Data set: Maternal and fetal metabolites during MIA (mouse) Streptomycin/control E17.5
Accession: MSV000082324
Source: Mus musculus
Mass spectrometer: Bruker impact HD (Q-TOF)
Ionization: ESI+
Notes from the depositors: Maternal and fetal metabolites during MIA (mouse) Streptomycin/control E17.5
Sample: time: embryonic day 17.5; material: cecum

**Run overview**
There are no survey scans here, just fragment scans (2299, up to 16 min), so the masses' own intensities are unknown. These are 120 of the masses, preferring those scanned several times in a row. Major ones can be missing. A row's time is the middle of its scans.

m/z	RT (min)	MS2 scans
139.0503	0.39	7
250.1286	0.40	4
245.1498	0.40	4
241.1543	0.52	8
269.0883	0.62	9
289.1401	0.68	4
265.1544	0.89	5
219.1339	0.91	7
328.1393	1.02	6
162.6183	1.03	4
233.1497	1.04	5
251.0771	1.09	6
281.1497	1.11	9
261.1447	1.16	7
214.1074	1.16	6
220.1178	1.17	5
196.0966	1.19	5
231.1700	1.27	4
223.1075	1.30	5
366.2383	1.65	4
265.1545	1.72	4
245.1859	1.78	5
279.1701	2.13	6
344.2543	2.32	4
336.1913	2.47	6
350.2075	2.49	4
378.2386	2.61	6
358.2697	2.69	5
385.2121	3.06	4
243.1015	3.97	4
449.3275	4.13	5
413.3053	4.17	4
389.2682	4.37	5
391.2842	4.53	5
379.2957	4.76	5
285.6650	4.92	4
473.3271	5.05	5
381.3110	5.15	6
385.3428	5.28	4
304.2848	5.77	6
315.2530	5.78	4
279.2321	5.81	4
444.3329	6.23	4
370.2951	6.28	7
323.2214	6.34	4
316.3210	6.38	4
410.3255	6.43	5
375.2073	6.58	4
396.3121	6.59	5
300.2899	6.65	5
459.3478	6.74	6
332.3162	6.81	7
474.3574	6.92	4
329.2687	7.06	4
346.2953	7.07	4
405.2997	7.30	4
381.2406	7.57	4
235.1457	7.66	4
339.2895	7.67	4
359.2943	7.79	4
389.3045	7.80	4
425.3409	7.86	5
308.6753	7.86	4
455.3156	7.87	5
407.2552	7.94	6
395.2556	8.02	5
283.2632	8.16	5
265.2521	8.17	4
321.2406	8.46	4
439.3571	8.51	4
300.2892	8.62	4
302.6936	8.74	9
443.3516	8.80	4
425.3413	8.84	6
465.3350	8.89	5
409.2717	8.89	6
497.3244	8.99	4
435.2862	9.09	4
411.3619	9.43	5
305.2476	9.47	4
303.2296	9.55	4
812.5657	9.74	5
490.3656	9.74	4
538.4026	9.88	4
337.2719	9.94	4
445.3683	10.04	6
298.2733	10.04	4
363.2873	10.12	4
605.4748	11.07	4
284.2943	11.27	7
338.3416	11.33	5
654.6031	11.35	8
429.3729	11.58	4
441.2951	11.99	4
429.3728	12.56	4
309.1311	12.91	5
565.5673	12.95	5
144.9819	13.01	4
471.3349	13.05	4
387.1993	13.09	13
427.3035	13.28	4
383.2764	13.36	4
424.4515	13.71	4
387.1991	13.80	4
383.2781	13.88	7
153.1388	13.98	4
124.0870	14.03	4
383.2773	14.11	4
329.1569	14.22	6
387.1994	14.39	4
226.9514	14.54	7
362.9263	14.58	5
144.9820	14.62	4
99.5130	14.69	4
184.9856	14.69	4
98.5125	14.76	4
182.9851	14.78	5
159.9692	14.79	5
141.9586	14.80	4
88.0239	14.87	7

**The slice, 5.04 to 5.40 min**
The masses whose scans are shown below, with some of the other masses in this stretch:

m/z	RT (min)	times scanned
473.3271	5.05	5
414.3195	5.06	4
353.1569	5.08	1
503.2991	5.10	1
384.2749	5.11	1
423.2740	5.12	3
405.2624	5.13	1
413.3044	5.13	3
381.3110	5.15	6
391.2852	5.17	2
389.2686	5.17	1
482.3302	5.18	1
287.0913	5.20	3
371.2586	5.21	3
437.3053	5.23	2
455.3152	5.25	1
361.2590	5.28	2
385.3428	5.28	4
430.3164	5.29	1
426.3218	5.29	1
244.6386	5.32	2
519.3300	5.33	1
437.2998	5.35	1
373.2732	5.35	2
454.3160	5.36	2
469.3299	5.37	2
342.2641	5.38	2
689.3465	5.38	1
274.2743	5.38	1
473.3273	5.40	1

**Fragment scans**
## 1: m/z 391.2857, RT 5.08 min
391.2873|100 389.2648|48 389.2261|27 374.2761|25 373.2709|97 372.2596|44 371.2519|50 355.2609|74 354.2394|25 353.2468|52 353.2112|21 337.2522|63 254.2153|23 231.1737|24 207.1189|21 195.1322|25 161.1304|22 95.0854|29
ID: Likely formula C24H38O4 ([M+H]+, ion C24H39O4+).

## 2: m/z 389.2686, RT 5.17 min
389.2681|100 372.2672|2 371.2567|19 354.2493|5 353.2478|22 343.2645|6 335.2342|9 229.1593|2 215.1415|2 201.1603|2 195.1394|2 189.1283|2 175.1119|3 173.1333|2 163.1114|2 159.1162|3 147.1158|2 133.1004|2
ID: Ion formula C24H37O4+; adduct and structure open. Confidence 1.00. Class: Steroids and steroid derivatives.
Annotated peaks:
- m/z 389.2681 C24H37O4+ (precursor)
- m/z 371.2567 C24H35O3+ (H2O lost)
- m/z 353.2478 C24H33O2+ (2 H2O lost)
- m/z 343.2645 C23H35O2+ (CH2O2 lost)
- m/z 229.1593 C16H21O+
- m/z 215.1415 C15H19O+
- m/z 195.1394 C12H19O2+
- m/z 189.1283 C13H17O+
- m/z 175.1119 C12H15O+
- m/z 173.1333 C13H17+
- m/z 163.1114 C11H15O+
- m/z 159.1162 C12H15+
- m/z 147.1158 C11H15+
- m/z 133.1004 C10H13+

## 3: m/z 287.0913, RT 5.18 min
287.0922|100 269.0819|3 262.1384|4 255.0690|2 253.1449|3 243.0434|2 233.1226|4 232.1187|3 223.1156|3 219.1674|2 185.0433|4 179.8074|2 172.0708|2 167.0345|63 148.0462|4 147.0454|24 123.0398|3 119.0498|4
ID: [M+H]+ of C16H14O5; a weak lead is Sakuranetin, COc1cc(O)c2c(c1)OC(c1ccc(O)cc1)CC2=O or something close to it. This scan alone may not settle the call. Confidence 0.51.
Annotated peaks:
- m/z 287.0922 C16H15O5+ (precursor)
- m/z 269.0819 C16H13O4+ (H2O lost)
- m/z 185.0433 C8H9O5+
- m/z 167.0345 C8H7O4+
- m/z 147.0454 C9H7O2+
- m/z 119.0498 C8H7O+
Possible structures for C16H14O5 [M+H]+ (probability):
- 0.23 Sakuranetin, COc1cc(O)c2c(c1)OC(c1ccc(O)cc1)CC2=O
- 0.09 Helichrysetin, COc1cc(O)cc(O)c1C(=O)C=Cc1ccc(O)cc1
- 0.09 Poriol, Cc1c(O)cc2c(c1O)C(=O)CC(c1ccc(O)cc1)O2
- 0.05 COc1cc(O)cc2c1C(=O)CC(c1ccc(O)cc1)O2
- 0.54 none of these

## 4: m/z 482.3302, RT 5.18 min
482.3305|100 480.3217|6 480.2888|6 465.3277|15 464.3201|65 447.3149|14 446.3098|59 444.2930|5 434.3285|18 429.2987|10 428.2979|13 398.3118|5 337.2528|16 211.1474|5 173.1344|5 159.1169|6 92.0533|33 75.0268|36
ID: Likely formula C27H47NO4S ([M+H]+, ion C27H48NO4S+). Confidence 0.87. Class: Steroids and steroid derivatives.
Annotated peaks:
- m/z 482.3305 C27H48NO4S+ (precursor)
- m/z 464.3201 C27H46NO3S+ (H2O lost)
- m/z 446.3098 C27H44NO2S+ (2 H2O lost)
- m/z 428.2979 C27H42NOS+ (3 H2O lost)
- m/z 398.3118 C23H44NO2S+ (C4H4O2 lost)
- m/z 337.2528 C24H33O+
- m/z 211.1474 C16H19+
- m/z 173.1344 C10H21S+
- m/z 159.1169 C12H15+
- m/z 92.0533 C3H10NS+
- m/z 75.0268 C3H7S+
Possible structures for C27H47NO4S [M+H]+ (probability):
- 0.25 CSCCNC(=O)CCC(C)C1CCC2C3C(O)C(O)C4CC(O)CCC4(C)C3CCC12C
- 0.11 CSCCNC(=O)CCC(C)C1CCC2C3C(O)CC4CC(O)CCC4(C)C3CC(O)C12C
- 0.07 CSCCNC1CCC2(C)C(C1)CC(O)C1C2CC(O)C2(C)C(C(C)CCC(=O)O)CCC12
- 0.57 none of these

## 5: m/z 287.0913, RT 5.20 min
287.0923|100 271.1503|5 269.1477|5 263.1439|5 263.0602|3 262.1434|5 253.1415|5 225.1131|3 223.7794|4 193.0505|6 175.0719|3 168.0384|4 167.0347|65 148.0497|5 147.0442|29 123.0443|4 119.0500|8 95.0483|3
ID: [M+H]+ of C16H14O5; a weak lead is Sakuranetin, COc1cc(O)c2c(c1)OC(c1ccc(O)cc1)CC2=O or something close to it. Confidence 0.55. Class: Flavonoids.
Annotated peaks:
- m/z 287.0923 C16H15O5+ (precursor)
- m/z 193.0505 C10H9O4+ (C6H6O lost)
- m/z 167.0347 C8H7O4+
- m/z 147.0442 C9H7O2+
- m/z 123.0443 C7H7O2+
- m/z 119.0500 C8H7O+
- m/z 95.0483 C6H7O+
Possible structures for C16H14O5 [M+H]+ (probability):
- 0.25 Sakuranetin, COc1cc(O)c2c(c1)OC(c1ccc(O)cc1)CC2=O
- 0.06 Poriol, Cc1c(O)cc2c(c1O)C(=O)CC(c1ccc(O)cc1)O2
- 0.04 COc1cc(O)c2c(c1)C(=O)CC(c1ccc(O)cc1)O2
- 0.65 none of these

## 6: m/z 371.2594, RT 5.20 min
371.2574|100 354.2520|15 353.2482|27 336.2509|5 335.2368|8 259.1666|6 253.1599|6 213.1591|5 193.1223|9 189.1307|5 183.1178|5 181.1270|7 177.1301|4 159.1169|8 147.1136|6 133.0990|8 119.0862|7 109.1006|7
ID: Ion formula C24H35O3+; adduct and structure open. May be an in-source fragment.

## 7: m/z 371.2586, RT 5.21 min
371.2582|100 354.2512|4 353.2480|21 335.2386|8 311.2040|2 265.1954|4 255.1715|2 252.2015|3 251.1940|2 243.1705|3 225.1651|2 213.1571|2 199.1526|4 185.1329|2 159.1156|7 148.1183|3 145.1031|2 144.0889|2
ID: Ion formula C24H35O3+; adduct and structure open. May be an in-source fragment. Confidence 1.00.
Annotated peaks:
- m/z 371.2582 C24H35O3+ (precursor)
- m/z 353.2480 C24H33O2+ (H2O lost)
- m/z 335.2386 C24H31O+ (2 H2O lost)
- m/z 265.1954 C20H25+
- m/z 225.1651 C17H21+
- m/z 185.1329 C14H17+
- m/z 159.1156 C12H15+

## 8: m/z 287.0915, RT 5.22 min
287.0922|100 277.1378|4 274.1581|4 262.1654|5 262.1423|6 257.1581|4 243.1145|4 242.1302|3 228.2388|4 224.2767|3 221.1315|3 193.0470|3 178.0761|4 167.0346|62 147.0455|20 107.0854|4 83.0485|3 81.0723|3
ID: [M+H]+ of C16H14O5; a weak lead is Sakuranetin, COc1cc(O)c2c(c1)OC(c1ccc(O)cc1)CC2=O or something close to it. Confidence 0.55. Class: Flavonoids.
Annotated peaks:
- m/z 287.0922 C16H15O5+ (precursor)
- m/z 167.0346 C8H7O4+
- m/z 107.0854 C8H11+
- m/z 83.0485 C5H7O+
Possible structures for C16H14O5 [M+H]+ (probability):
- 0.25 Sakuranetin, COc1cc(O)c2c(c1)OC(c1ccc(O)cc1)CC2=O
- 0.10 Helichrysetin, COc1cc(O)cc(O)c1C(=O)C=Cc1ccc(O)cc1
- 0.10 Poriol, Cc1c(O)cc2c(c1O)C(=O)CC(c1ccc(O)cc1)O2
- 0.05 COc1cc(O)cc2c1C(=O)CC(c1ccc(O)cc1)O2
- 0.50 none of these

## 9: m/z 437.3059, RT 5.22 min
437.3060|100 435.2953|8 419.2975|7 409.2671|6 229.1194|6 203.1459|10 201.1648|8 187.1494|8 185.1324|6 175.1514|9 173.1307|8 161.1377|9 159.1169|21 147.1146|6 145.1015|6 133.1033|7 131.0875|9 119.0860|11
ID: Ion formula C29H41O3+; adduct and structure open.

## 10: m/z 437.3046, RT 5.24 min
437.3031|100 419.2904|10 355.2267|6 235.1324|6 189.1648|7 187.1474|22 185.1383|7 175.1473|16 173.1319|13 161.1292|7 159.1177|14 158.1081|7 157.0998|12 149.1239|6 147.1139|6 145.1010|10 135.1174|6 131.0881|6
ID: Best ion formula, uncertain: C29H41O3+.

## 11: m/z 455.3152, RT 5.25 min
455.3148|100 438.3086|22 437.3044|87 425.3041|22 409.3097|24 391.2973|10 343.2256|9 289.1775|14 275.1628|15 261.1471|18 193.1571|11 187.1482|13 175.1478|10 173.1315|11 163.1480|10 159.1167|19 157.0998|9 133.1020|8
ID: Ion formula C29H43O4+; adduct and structure open. Confidence 1.00.
Annotated peaks:
- m/z 455.3148 C29H43O4+ (precursor)
- m/z 437.3044 C29H41O3+ (H2O lost)
- m/z 425.3041 C28H41O3+ (CH2O lost)
- m/z 409.3097 C28H41O2+ (CH2O2 lost)
- m/z 391.2973 C28H39O+ (CH2O2 + H2O lost)
- m/z 343.2256 C22H31O3+
- m/z 289.1775 C18H25O3+
- m/z 275.1628 C17H23O3+
- m/z 261.1471 C16H21O3+
- m/z 187.1482 C14H19+
- m/z 175.1478 C13H19+
- m/z 173.1315 C13H17+
- m/z 163.1480 C12H19+
- m/z 159.1167 C12H15+
- m/z 133.1020 C10H13+

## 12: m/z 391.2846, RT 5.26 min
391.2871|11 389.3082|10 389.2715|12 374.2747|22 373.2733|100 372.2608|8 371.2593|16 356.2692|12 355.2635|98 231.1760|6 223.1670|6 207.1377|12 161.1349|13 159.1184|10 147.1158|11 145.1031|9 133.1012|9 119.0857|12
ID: Ion formula C24H39O4+; adduct and structure open. Confidence 1.00. Class: Steroids and steroid derivatives.
Annotated peaks:
- m/z 391.2871 C24H39O4+ (precursor)
- m/z 373.2733 C24H37O3+ (H2O lost)
- m/z 355.2635 C24H35O2+ (2 H2O lost)
- m/z 231.1760 C16H23O+
- m/z 207.1377 C13H19O2+
- m/z 147.1158 C11H15+
- m/z 133.1012 C10H13+
- m/z 119.0857 C9H11+

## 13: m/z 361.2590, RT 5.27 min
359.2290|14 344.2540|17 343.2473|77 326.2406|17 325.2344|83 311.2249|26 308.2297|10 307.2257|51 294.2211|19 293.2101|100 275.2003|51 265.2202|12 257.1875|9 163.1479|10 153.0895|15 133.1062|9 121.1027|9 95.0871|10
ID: Neutral losses: H2O to 343.2473, 3 H2O to 307.2257. Small ions: 163.1479 C12H19+. No formula scored well. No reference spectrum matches.

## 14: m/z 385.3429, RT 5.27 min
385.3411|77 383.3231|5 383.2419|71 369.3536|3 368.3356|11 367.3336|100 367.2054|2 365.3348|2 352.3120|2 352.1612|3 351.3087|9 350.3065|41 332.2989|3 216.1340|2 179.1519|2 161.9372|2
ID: Best ion formula, uncertain: C22H45N2O3+. Confidence 0.72.
Annotated peaks:
- m/z 385.3411 C22H45N2O3+ (precursor)
- m/z 367.3336 C22H43N2O2+ (H2O lost)
- m/z 350.3065 C22H40NO2+ (H2O + NH3 lost)

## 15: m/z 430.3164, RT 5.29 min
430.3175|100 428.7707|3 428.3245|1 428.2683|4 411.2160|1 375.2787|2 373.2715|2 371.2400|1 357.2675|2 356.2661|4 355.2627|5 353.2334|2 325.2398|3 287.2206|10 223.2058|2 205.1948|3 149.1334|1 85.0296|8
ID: Level 3: CAR 16:1;O2 | C23H43NO6 | [M+H]+.
Annotated peaks:
- m/z 430.3175 C23H44NO6+ (precursor)
- m/z 371.2400 C20H35O6+ (C3H9N lost)
- m/z 353.2334 C20H33O5+
- m/z 287.2206 C16H31O4+
- m/z 223.2058 C15H27O+
- m/z 205.1948 C15H25+
- m/z 149.1334 C11H17+
- m/z 85.0296 C4H5O2+

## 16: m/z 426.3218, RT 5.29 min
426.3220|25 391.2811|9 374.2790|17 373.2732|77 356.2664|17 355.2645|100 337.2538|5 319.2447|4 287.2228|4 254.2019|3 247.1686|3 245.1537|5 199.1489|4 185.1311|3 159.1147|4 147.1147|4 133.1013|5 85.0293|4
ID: [M+NH4]+ of cholic acid (C24H40O5); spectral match. CC(CCC(=O)O)C1CCC2C3C(O)CC4CC(O)CCC4(C)C3CC(O)C12C No standard was run, so an isomer is possible. Belongs to Steroids and steroid derivatives.
Annotated peaks:
- m/z 426.3220 C24H44NO5+ (precursor)
- m/z 373.2732 C24H37O3+ (2 H2O + NH3 lost)
- m/z 355.2645 C24H35O2+
- m/z 337.2538 C24H33O+
- m/z 199.1489 C15H19+
- m/z 185.1311 C14H17+
- m/z 133.1013 C10H13+

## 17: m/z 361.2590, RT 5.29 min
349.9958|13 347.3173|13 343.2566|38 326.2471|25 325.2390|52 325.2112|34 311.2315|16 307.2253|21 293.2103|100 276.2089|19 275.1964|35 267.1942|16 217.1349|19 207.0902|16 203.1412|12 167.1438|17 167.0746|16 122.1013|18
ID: Best ion formula, uncertain: C19H37O6+. Some main peaks are unassigned, so the spectrum may be mixed.

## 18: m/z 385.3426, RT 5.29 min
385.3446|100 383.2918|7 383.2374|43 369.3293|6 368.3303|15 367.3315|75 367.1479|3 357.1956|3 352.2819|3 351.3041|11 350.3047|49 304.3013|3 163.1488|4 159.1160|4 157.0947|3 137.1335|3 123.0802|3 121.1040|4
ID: Best ion formula, uncertain: C22H45N2O3+. Confidence 0.72.
Annotated peaks:
- m/z 385.3446 C22H45N2O3+ (precursor)
- m/z 367.3315 C22H43N2O2+ (H2O lost)
- m/z 350.3047 C22H40NO2+ (H2O + NH3 lost)
- m/z 304.3013 C21H38N+
- m/z 163.1488 C12H19+
- m/z 159.1160 C12H15+
- m/z 137.1335 C10H17+

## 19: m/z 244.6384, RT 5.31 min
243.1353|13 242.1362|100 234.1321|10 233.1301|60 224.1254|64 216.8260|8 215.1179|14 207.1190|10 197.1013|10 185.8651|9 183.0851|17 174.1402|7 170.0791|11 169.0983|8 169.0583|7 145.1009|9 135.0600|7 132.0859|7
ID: No formula scored well. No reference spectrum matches.

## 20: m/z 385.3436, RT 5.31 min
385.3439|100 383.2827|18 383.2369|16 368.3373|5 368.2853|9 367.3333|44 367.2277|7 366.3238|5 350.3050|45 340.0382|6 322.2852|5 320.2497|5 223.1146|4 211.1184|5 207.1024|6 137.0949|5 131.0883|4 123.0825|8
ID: Best ion formula, uncertain: C22H45N2O3+. Confidence 0.72.
Annotated peaks:
- m/z 385.3439 C22H45N2O3+ (precursor)
- m/z 367.3333 C22H43N2O2+ (H2O lost)
- m/z 350.3050 C22H40NO2+ (H2O + NH3 lost)
- m/z 137.0949 C9H13O+

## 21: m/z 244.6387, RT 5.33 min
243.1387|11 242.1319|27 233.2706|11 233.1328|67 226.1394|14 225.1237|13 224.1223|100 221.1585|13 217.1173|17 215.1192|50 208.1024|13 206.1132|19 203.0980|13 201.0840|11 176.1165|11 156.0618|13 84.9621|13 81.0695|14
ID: No formula scored well. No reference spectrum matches.

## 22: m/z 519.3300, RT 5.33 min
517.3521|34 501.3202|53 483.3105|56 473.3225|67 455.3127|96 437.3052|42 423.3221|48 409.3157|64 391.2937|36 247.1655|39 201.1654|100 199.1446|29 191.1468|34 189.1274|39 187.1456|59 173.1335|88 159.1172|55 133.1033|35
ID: Ion formula C30H47O7+; adduct and structure open.

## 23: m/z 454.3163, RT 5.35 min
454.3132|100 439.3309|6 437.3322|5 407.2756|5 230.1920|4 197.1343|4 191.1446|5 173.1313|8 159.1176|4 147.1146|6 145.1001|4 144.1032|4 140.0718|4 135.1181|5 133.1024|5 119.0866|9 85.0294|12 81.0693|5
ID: Level 3: CAR 18:3;O2 | C25H43NO6 | [M+H]+. The places of the oxygens and of any double bond are not determined.
Annotated peaks:
- m/z 454.3132 C25H44NO6+ (precursor)
- m/z 230.1920 C16H24N+
- m/z 191.1446 C13H19O+
- m/z 173.1313 C13H17+
- m/z 159.1176 C12H15+
- m/z 145.1001 C11H13+
- m/z 144.1032 C7H14NO2+
- m/z 140.0718 C7H10NO2+
- m/z 135.1181 C10H15+
- m/z 133.1024 C10H13+
- m/z 119.0866 C9H11+
- m/z 85.0294 C4H5O2+
- m/z 81.0693 C6H9+

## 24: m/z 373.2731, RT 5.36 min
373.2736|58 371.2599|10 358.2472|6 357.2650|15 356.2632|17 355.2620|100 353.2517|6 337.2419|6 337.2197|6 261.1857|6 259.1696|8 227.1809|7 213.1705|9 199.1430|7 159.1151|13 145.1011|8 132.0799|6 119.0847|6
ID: Ion formula C24H37O3+; adduct and structure open. Confidence 0.98. Class: Steroids and steroid derivatives.
Annotated peaks:
- m/z 373.2736 C24H37O3+ (precursor)
- m/z 355.2620 C24H35O2+ (H2O lost)
- m/z 261.1857 C17H25O2+
- m/z 259.1696 C17H23O2+
- m/z 227.1809 C17H23+
- m/z 145.1011 C11H13+
- m/z 119.0847 C9H11+

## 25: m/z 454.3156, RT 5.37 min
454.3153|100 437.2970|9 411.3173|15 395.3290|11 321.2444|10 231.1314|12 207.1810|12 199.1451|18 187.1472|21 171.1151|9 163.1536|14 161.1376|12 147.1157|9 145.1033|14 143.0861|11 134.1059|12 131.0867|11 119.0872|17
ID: Best ion formula, uncertain: C25H44NO6+.

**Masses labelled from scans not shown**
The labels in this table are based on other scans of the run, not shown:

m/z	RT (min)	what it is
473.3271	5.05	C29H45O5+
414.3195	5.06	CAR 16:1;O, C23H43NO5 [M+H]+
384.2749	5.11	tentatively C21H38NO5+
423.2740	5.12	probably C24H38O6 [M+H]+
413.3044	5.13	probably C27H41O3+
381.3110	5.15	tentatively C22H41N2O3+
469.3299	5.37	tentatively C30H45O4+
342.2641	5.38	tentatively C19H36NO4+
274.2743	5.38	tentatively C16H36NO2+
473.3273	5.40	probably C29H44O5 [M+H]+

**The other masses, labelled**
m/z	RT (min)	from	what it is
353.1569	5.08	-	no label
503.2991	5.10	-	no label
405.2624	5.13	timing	probably [M+H-H2O]+ of the molecule that gives 423.2740 (C24H38O6)
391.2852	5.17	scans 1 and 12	probably C24H38O4 [M+H]+
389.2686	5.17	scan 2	C24H37O4+
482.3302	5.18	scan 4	probably C27H47NO4S [M+H]+
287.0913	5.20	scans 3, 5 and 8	tentatively Sakuranetin or an isomer, C16H14O5 [M+H]+
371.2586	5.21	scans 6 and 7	probably C24H35O3+
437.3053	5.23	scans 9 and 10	probably C29H41O3+
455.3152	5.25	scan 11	C29H43O4+
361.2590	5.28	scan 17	tentatively C19H37O6+ (the spectrum may be mixed)
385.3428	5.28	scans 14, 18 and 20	tentatively C22H45N2O3+
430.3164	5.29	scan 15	CAR 16:1;O2, C23H43NO6 [M+H]+
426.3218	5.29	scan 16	putatively cholic acid, C24H40O5 [M+NH4]+
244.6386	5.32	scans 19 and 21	no label
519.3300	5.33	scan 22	probably C30H47O7+
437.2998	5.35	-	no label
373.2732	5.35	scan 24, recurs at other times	C24H37O3+ (perhaps background, or a peak's tail)
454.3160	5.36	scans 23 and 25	CAR 18:3;O2, C25H43NO6 [M+H]+
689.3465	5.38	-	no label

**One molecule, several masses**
- At 5.12 min, 2 masses probably come from one molecule, C24H38O6: 423.2740 [M+H]+ and 405.2624 [M+H-H2O]+.